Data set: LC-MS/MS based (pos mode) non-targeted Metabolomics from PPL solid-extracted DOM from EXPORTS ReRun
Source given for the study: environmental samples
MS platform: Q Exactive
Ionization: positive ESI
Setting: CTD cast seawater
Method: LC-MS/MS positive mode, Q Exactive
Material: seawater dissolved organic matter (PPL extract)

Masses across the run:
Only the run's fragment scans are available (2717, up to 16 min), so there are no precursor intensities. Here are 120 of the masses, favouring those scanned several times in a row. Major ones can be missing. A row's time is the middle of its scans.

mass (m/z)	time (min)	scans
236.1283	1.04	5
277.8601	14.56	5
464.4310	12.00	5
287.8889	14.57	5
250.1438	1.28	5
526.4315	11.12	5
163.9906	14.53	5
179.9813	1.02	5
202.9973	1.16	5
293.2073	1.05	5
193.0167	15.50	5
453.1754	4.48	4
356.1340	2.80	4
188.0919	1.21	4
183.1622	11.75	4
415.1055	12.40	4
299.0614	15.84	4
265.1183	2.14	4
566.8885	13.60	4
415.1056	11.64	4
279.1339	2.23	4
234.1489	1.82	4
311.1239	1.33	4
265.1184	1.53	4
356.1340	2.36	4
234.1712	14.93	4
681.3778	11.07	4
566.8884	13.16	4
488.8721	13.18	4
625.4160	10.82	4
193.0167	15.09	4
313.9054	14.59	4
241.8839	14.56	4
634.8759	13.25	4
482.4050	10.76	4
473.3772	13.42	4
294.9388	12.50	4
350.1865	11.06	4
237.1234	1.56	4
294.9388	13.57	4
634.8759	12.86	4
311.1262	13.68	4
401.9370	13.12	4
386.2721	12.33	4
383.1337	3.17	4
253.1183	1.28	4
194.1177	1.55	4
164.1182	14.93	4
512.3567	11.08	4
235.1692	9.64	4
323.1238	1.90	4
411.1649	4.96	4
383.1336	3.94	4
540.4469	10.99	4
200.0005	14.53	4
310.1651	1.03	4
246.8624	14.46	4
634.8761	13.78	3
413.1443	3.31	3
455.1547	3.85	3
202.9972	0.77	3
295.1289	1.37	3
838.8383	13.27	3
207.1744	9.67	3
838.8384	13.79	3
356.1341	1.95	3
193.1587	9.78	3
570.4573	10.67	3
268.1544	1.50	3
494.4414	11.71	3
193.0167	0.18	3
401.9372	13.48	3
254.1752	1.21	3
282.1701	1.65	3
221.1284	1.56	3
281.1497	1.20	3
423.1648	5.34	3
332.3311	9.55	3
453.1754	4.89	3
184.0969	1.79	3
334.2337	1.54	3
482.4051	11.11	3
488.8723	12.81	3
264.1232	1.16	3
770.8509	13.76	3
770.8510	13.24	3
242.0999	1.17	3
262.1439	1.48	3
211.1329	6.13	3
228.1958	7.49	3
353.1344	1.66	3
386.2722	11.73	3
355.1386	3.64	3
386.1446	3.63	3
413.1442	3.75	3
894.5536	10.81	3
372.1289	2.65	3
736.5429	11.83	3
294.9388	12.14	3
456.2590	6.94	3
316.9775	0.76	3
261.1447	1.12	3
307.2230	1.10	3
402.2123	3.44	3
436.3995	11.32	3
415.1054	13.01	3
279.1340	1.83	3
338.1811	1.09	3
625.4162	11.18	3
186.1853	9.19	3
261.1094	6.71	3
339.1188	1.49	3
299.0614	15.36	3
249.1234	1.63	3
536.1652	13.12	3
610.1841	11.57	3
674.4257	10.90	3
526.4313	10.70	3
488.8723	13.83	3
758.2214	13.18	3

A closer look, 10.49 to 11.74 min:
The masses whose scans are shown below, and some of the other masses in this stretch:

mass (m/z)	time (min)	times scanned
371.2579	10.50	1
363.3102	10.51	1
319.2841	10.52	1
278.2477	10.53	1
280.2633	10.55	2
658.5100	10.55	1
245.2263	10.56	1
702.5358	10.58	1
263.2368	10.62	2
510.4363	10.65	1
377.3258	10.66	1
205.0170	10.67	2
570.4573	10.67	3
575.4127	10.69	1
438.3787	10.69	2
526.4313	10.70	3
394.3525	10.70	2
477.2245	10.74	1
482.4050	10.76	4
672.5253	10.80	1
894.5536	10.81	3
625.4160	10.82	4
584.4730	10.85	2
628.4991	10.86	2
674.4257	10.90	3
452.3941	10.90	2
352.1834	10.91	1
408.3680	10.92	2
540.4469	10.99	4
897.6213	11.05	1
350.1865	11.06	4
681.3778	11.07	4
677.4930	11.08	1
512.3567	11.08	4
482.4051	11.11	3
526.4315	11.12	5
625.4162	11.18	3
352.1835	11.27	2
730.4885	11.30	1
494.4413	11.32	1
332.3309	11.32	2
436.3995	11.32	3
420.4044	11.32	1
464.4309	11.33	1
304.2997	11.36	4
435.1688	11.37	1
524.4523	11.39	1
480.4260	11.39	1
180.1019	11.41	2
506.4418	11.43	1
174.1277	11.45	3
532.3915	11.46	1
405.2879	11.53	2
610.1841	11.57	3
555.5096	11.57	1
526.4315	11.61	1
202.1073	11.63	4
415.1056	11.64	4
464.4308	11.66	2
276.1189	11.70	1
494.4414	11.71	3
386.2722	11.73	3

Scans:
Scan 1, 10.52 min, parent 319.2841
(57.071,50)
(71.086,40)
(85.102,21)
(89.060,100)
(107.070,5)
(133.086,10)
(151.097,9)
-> Putatively Triethylene Glycol Monododecyl Ether (C18H38O4, [M+H]+): CCCCCCCCCCCCOCCOCCOCCO Branching and double-bond position are not determined by this spectrum.
Assigned peaks:
- m/z 57.071 C4H9+
- m/z 71.086 C5H11+
- m/z 85.102 C6H13+
- m/z 107.070 C4H11O3+
- m/z 151.097 C6H15O4+

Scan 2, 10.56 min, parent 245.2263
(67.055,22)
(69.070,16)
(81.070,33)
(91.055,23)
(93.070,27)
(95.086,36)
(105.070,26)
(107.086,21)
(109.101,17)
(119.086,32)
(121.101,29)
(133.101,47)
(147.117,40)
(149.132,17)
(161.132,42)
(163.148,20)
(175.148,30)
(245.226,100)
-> The ion is C18H29+.
Assigned peaks:
- m/z 67.055 C5H7+
- m/z 69.070 C5H9+
- m/z 81.070 C6H9+
- m/z 91.055 C7H7+
- m/z 93.070 C7H9+
- m/z 95.086 C7H11+
- m/z 105.070 C8H9+
- m/z 107.086 C8H11+
- m/z 109.101 C8H13+
- m/z 119.086 C9H11+
- m/z 121.101 C9H13+
- m/z 133.101 C10H13+
- m/z 147.117 C11H15+ (C7H14 lost)
- m/z 149.132 C11H17+ (C7H12 lost)
- m/z 161.132 C12H17+ (C6H12 lost)
- m/z 163.148 C12H19+ (C6H10 lost)
- m/z 175.148 C13H19+ (C5H10 lost)
- m/z 245.226 C18H29+ (precursor)
Ranked candidates for C18H30O [M+H-H2O]+:
- octadeca-7,9,12,15-tetraen-6-ol, CCC=CCC=CCC=CC=CC(O)CCCCC 44%
- octadeca-3,6,10,12-tetraen-9-ol, CCC=CCC=CCC(O)C=CC=CCCCCC 6%
- octadeca-4,6,9,12-tetraen-3-ol, CCCCCC=CCC=CCC=CC=CC(O)CC 4%
- something else 46%

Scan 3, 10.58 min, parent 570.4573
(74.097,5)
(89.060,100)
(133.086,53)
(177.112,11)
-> C29H64NO9+; most likely C29H60O9 as [M+NH4]+. No structure assigned.
Assigned peaks:
- m/z 89.060 C4H9O2+
- m/z 133.086 C6H13O3+
- m/z 177.112 C8H17O4+
Ranked candidates for C29H60O9 [M+NH4]+:
- CCCCCCCCCCCC(C)OCCOCCOCCOCCOCCOCCOCCOCCO 26%
- CCCCCCCCCCCCCOCCOCCOCCOCCOCCOCCOCCOCCO 14%
- CCCCCCCCCCC(CC)OCCOCCOCCOCCOCCOCCOCCOCCO (in silico) 4%
- CCCCCCC(CCCCCC)OCCOCCOCCOCCOCCOCCOCCOCCO (in silico) 3%
- something else 53%

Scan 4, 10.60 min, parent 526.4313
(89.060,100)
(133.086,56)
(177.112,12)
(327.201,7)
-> C27H60NO8+; most likely C27H56O8 as [M+NH4]+. No structure assigned. Likely class: Organooxygen compounds.
Ranked candidates for C27H56O8 [M+NH4]+:
- CCCCCCCCCCCCCOCCOCCOCCOCCOCCOCCOCCO 19%
- CCCCCCCCCCCC(C)OCCOCCOCCOCCOCCOCCOCCO (in silico) 10%
- something else 71%

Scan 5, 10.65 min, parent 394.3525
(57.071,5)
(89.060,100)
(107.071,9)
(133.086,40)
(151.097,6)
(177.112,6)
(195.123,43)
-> C21H48NO5+; most likely C21H44O5 as [M+NH4]+. No structure assigned.
Assigned peaks:
- m/z 57.071 C4H9+
- m/z 107.071 C4H11O3+
- m/z 151.097 C6H15O4+
- m/z 195.123 C8H19O5+
Ranked candidates for C21H44O5 [M+NH4]+:
- 2-[2-[2-(2-tridecoxyethoxy)ethoxy]ethoxy]ethanol, CCCCCCCCCCCCCOCCOCCOCCOCCO 13%
- 2-[2-[2-(2-tridecan-7-yloxyethoxy)ethoxy]ethoxy]ethanol, CCCCCCC(CCCCCC)OCCOCCOCCOCCO 6%
- CCCCCCCCCCCC(C)OCCOCCOCCOCCO (in silico) 4%
- something else 77%

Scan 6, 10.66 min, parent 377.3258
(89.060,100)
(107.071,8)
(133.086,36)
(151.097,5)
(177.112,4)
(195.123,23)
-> Elutes with scan 5, and together they fit one molecule, C21H44O5, as [M+NH4]+ there and [M+H]+ here. [M+H]+ of C21H44O5; a weak lead is 2-[2-[2-(2-tridecoxyethoxy)ethoxy]ethoxy]ethanol, CCCCCCCCCCCCCOCCOCCOCCOCCO or something close to it.
Assigned peaks:
- m/z 107.071 C4H11O3+
- m/z 151.097 C6H15O4+
- m/z 195.123 C8H19O5+

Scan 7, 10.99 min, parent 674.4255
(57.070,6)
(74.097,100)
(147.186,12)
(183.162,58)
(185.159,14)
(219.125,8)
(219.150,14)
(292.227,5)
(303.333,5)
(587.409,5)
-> Fragments with one fitting formula: 74.097 C4H12N+, 57.070 C4H9+.

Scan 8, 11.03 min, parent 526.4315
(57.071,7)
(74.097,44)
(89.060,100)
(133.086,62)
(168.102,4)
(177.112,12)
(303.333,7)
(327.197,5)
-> Best ion formula, uncertain: C27H60NO8+.
Assigned peaks:
- m/z 57.071 C4H9+
- m/z 168.102 C9H14NO2+

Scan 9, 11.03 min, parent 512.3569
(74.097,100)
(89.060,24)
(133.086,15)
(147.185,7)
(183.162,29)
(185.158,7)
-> Fragments with one fitting formula: 133.086 C6H13O3+, 89.060 C4H9O2+, 74.097 C4H12N+. Commonly read as 133.086 (polyethylene glycol unit), 89.060 (polyethylene glycol unit), though other structures fit. Tentative formulas, best first: C28H50NO7+, score 0.11.

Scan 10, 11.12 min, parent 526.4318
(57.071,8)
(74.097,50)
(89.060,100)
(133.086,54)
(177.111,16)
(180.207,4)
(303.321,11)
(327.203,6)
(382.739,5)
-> Best ion formula, uncertain: C27H60NO8+.
Assigned peaks:
- m/z 57.071 C4H9+
- m/z 327.203 C14H31O8+

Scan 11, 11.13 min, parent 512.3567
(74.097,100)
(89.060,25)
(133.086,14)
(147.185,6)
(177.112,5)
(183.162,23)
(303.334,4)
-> Fragments with one fitting formula: 133.086 C6H13O3+, 89.060 C4H9O2+, 74.097 C4H12N+. Commonly read as 89.060 (polyethylene glycol unit), though other structures fit. Tentative formulas, best first: C28H50NO7+, score 0.26.

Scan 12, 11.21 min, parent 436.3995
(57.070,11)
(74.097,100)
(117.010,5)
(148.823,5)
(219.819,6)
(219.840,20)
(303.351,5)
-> The ion is C24H54NO5+. Likely class: Organooxygen compounds. This scan alone may not settle the call.
Assigned peaks:
- m/z 57.070 C4H9+

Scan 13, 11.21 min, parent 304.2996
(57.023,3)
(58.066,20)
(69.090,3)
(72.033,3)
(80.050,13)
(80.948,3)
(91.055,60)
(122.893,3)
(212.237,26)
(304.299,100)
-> [M]+ of C21H38N; a weak lead is Benzododecinium, CCCCCCCCCCCC[N+](C)(C)Cc1ccccc1 or something close to it.
Assigned peaks:
- m/z 58.066 C3H8N+
- m/z 80.050 C5H6N+
- m/z 91.055 C7H7+
- m/z 304.299 C21H38N+ (precursor)

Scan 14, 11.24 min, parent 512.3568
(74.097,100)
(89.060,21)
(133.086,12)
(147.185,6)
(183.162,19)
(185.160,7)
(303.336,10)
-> Fragments with one fitting formula: 133.086 C6H13O3+, 89.060 C4H9O2+, 74.097 C4H12N+. Commonly read as 89.060 (polyethylene glycol unit), though other structures fit. Tentative formulas, best first: C28H50NO7+, score 0.25.

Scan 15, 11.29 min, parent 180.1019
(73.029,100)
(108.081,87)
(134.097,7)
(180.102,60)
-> The ion is C10H14NO2+.
Assigned peaks:
- m/z 73.029 C3H5O2+
- m/z 108.081 C7H10N+ (C3H4O2 lost)
- m/z 134.097 C9H12N+ (CH2O2 lost)
- m/z 180.102 C10H14NO2+ (precursor)
Ranked candidates for C10H13NO2 [M+H]+:
- 3-hydroxy-N-(4-methylphenyl)propanamide, Cc1ccc(NC(=O)CCO)cc1 7%
- 5-(3-hydroxypropionyl)-2,3-dihydro-1H-pyrrolizine, O=C(CCO)c1ccc2n1CCC2 3%
- something else 90%

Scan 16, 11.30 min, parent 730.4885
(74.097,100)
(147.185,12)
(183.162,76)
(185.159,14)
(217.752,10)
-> Fragments with one fitting formula: 74.097 C4H12N+. Tentative formulas, best first: C42H68NO9+, score 0.53. The first would be C42H67NO9 as [M+H]+.

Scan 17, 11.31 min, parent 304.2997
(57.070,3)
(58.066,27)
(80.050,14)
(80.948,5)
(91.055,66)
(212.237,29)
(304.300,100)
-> [M]+ of C21H38N; a weak lead is Benzododecinium, CCCCCCCCCCCC[N+](C)(C)Cc1ccccc1 or something close to it.
Assigned peaks:
- m/z 57.070 C4H9+
- m/z 58.066 C3H8N+
- m/z 80.050 C5H6N+
- m/z 91.055 C7H7+
- m/z 304.300 C21H38N+ (precursor)

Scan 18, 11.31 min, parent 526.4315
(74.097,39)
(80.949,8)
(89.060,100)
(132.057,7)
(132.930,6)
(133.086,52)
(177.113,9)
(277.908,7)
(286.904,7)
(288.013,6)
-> The ion is C27H60NO8+.

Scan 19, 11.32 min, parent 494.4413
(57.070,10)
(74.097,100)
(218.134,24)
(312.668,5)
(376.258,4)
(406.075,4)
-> Fragments with one fitting formula: 74.097 C4H12N+, 57.070 C4H9+.

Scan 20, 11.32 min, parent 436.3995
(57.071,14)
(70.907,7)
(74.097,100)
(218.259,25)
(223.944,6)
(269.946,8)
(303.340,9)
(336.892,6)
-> The ion is C24H54NO5+. This scan alone may not settle the call.
Assigned peaks:
- m/z 57.071 C4H9+

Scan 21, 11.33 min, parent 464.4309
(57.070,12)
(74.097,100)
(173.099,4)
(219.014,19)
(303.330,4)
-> Fragments with one fitting formula: 74.097 C4H12N+, 57.070 C4H9+.

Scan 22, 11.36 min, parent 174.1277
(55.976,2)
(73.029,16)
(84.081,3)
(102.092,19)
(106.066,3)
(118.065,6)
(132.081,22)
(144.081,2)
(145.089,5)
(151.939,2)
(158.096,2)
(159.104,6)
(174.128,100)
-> Likely 2,2,4-Trimethyl-1,2-dihydroquinoline, CC1=CC(C)(C)Nc2ccccc21 (C12H15N, [M+H]+).
Assigned peaks:
- m/z 84.081 C5H10N+ (C7H6 lost)
- m/z 106.066 C7H8N+ (C5H8 lost)
- m/z 118.065 C8H8N+ (C4H8 lost)
- m/z 132.081 C9H10N+ (C3H6 lost)
- m/z 144.081 C10H10N+ (C2H6 lost)
- m/z 145.089 C10H11N+•
- m/z 158.096 C11H12N+ (CH4 lost)
- m/z 159.104 C11H13N+•
- m/z 174.128 C12H16N+ (precursor)
Ranked candidates for C12H15N [M+H]+:
- 2,2,4-Trimethyl-1,2-dihydroquinoline, CC1=CC(C)(C)Nc2ccccc21 76%
- something else 24%

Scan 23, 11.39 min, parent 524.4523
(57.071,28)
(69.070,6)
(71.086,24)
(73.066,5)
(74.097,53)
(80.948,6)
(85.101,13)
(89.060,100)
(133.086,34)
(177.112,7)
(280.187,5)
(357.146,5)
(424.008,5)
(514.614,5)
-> The ion is C28H62NO7+.
Assigned peaks:
- m/z 57.071 C4H9+
- m/z 69.070 C5H9+
- m/z 71.086 C5H11+
- m/z 73.066 C4H9O+
- m/z 85.101 C6H13+

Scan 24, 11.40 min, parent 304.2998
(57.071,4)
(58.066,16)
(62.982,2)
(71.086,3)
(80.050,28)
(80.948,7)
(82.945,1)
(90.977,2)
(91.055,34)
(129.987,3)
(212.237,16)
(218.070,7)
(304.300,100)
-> Likely Benzododecinium, CCCCCCCCCCCC[N+](C)(C)Cc1ccccc1 or a close isomer (C21H38N, [M]+).
Assigned peaks:
- m/z 57.071 C4H9+
- m/z 58.066 C3H8N+
- m/z 71.086 C5H11+
- m/z 80.050 C5H6N+
- m/z 91.055 C7H7+
- m/z 212.237 C14H30N+ (C7H8 lost)
- m/z 304.300 C21H38N+ (precursor)

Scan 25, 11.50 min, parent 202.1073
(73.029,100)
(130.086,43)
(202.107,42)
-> The ion is C9H16NO4+. Likely class: Carboxylic acids and derivatives.
Assigned peaks:
- m/z 73.029 C3H5O2+
- m/z 130.086 C6H12NO2+ (C3H4O2 lost)
- m/z 202.107 C9H16NO4+ (precursor)

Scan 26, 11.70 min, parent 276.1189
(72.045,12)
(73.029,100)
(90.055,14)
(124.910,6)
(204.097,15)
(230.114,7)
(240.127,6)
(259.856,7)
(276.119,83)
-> The ion is C10H18N3O6+.
Assigned peaks:
- m/z 72.045 C3H6NO+
- m/z 73.029 C3H5O2+
- m/z 90.055 C3H8NO2+
- m/z 230.114 C9H16N3O4+ (CH2O2 lost)
- m/z 276.119 C10H18N3O6+ (precursor)

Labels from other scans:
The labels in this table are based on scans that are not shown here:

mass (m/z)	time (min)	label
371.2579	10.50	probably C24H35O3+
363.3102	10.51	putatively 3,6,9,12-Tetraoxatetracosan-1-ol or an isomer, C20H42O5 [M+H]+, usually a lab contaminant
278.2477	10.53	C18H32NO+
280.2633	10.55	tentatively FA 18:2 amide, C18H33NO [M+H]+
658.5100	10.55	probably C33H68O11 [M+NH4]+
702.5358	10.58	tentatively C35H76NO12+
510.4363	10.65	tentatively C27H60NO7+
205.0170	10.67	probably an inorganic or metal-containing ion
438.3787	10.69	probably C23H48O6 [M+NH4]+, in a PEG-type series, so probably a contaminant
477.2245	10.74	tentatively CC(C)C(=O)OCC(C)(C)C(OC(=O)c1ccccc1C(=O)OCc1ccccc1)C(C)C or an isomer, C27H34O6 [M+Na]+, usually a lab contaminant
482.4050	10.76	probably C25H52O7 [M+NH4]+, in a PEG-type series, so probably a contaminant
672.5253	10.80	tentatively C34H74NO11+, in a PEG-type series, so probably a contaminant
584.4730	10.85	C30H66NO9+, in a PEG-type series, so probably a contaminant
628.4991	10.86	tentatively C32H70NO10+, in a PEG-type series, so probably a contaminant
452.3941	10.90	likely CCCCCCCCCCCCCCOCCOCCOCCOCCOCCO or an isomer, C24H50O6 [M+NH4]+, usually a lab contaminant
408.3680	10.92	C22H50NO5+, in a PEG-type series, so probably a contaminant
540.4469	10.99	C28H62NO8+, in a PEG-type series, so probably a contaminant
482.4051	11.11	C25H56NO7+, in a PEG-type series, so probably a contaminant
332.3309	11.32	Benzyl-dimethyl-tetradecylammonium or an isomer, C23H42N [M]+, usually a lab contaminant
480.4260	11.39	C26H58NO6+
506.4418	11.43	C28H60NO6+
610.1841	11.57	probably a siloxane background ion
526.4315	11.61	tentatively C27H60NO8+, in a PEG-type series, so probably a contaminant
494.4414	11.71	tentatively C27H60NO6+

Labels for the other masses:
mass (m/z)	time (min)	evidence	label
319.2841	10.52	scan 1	putatively Triethylene Glycol Monododecyl Ether or an isomer, C18H38O4 [M+H]+, usually a lab contaminant
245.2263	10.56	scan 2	C18H29+
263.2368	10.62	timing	probably [M+H-NH3]+ of the molecule that gives 280.2633 (tentatively FA 18:2 amide)
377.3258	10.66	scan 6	tentatively 2-[2-[2-(2-tridecoxyethoxy)ethoxy]ethoxy]ethanol or an isomer, C21H44O5 [M+H]+, usually a lab contaminant
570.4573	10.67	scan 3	probably C29H60O9 [M+NH4]+, in a PEG-type series, so probably a contaminant
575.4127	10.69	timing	probably [M+Na]+ of the molecule that gives 570.4573 (C29H60O9), in a PEG-type series, so probably a contaminant
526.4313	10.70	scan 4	probably C27H56O8 [M+NH4]+, in a PEG-type series, so probably a contaminant
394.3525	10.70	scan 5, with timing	probably [M+NH4]+ of the molecule that gives 377.3258 (C21H44O5), usually a lab contaminant
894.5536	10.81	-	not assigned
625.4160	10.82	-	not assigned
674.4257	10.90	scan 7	not assigned
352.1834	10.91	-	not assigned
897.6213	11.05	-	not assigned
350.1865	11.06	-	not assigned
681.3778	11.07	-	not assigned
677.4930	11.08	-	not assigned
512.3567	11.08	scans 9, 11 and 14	not assigned
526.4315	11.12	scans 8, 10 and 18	tentatively C27H60NO8+, in a PEG-type series, so probably a contaminant
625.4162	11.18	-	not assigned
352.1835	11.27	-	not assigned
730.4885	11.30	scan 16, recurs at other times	not assigned (perhaps background, or a peak's tail)
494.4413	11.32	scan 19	not assigned
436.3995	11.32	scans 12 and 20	probably C24H54NO5+
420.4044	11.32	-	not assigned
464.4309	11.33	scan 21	not assigned
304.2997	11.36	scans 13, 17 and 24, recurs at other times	likely Benzododecinium or an isomer, C21H38N [M]+, usually a lab contaminant (perhaps background, or a peak's tail)
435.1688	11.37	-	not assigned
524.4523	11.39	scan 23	C28H62NO7+
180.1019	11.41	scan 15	C10H14NO2+
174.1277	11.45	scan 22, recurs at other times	likely 2,2,4-Trimethyl-1,2-dihydroquinoline, C12H15N [M+H]+, usually a lab contaminant (perhaps background, or a peak's tail)
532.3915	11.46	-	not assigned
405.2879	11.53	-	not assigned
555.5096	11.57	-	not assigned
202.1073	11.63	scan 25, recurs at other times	C9H16NO4+ (perhaps background, or a peak's tail)
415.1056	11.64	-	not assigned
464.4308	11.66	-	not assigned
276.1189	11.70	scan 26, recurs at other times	C10H18N3O6+ (perhaps background, or a peak's tail)
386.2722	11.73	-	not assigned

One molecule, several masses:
- At 10.55 min, 2 masses probably come from one molecule, tentatively FA 18:2 amide (C18H33NO): 280.2633 [M+H]+ and 263.2368 [M+H-NH3]+.
- At 10.66 min, 2 masses probably come from one molecule, tentatively 2-[2-[2-(2-tridecoxyethoxy)ethoxy]ethoxy]ethanol or an isomer (C21H44O5), usually a lab contaminant: 377.3258 [M+H]+ and 394.3525 [M+NH4]+.
- At 10.67 min, 2 masses probably come from one molecule, C29H60O9, in a PEG-type series, so probably a contaminant: 570.4573 [M+NH4]+ and 575.4127 [M+Na]+.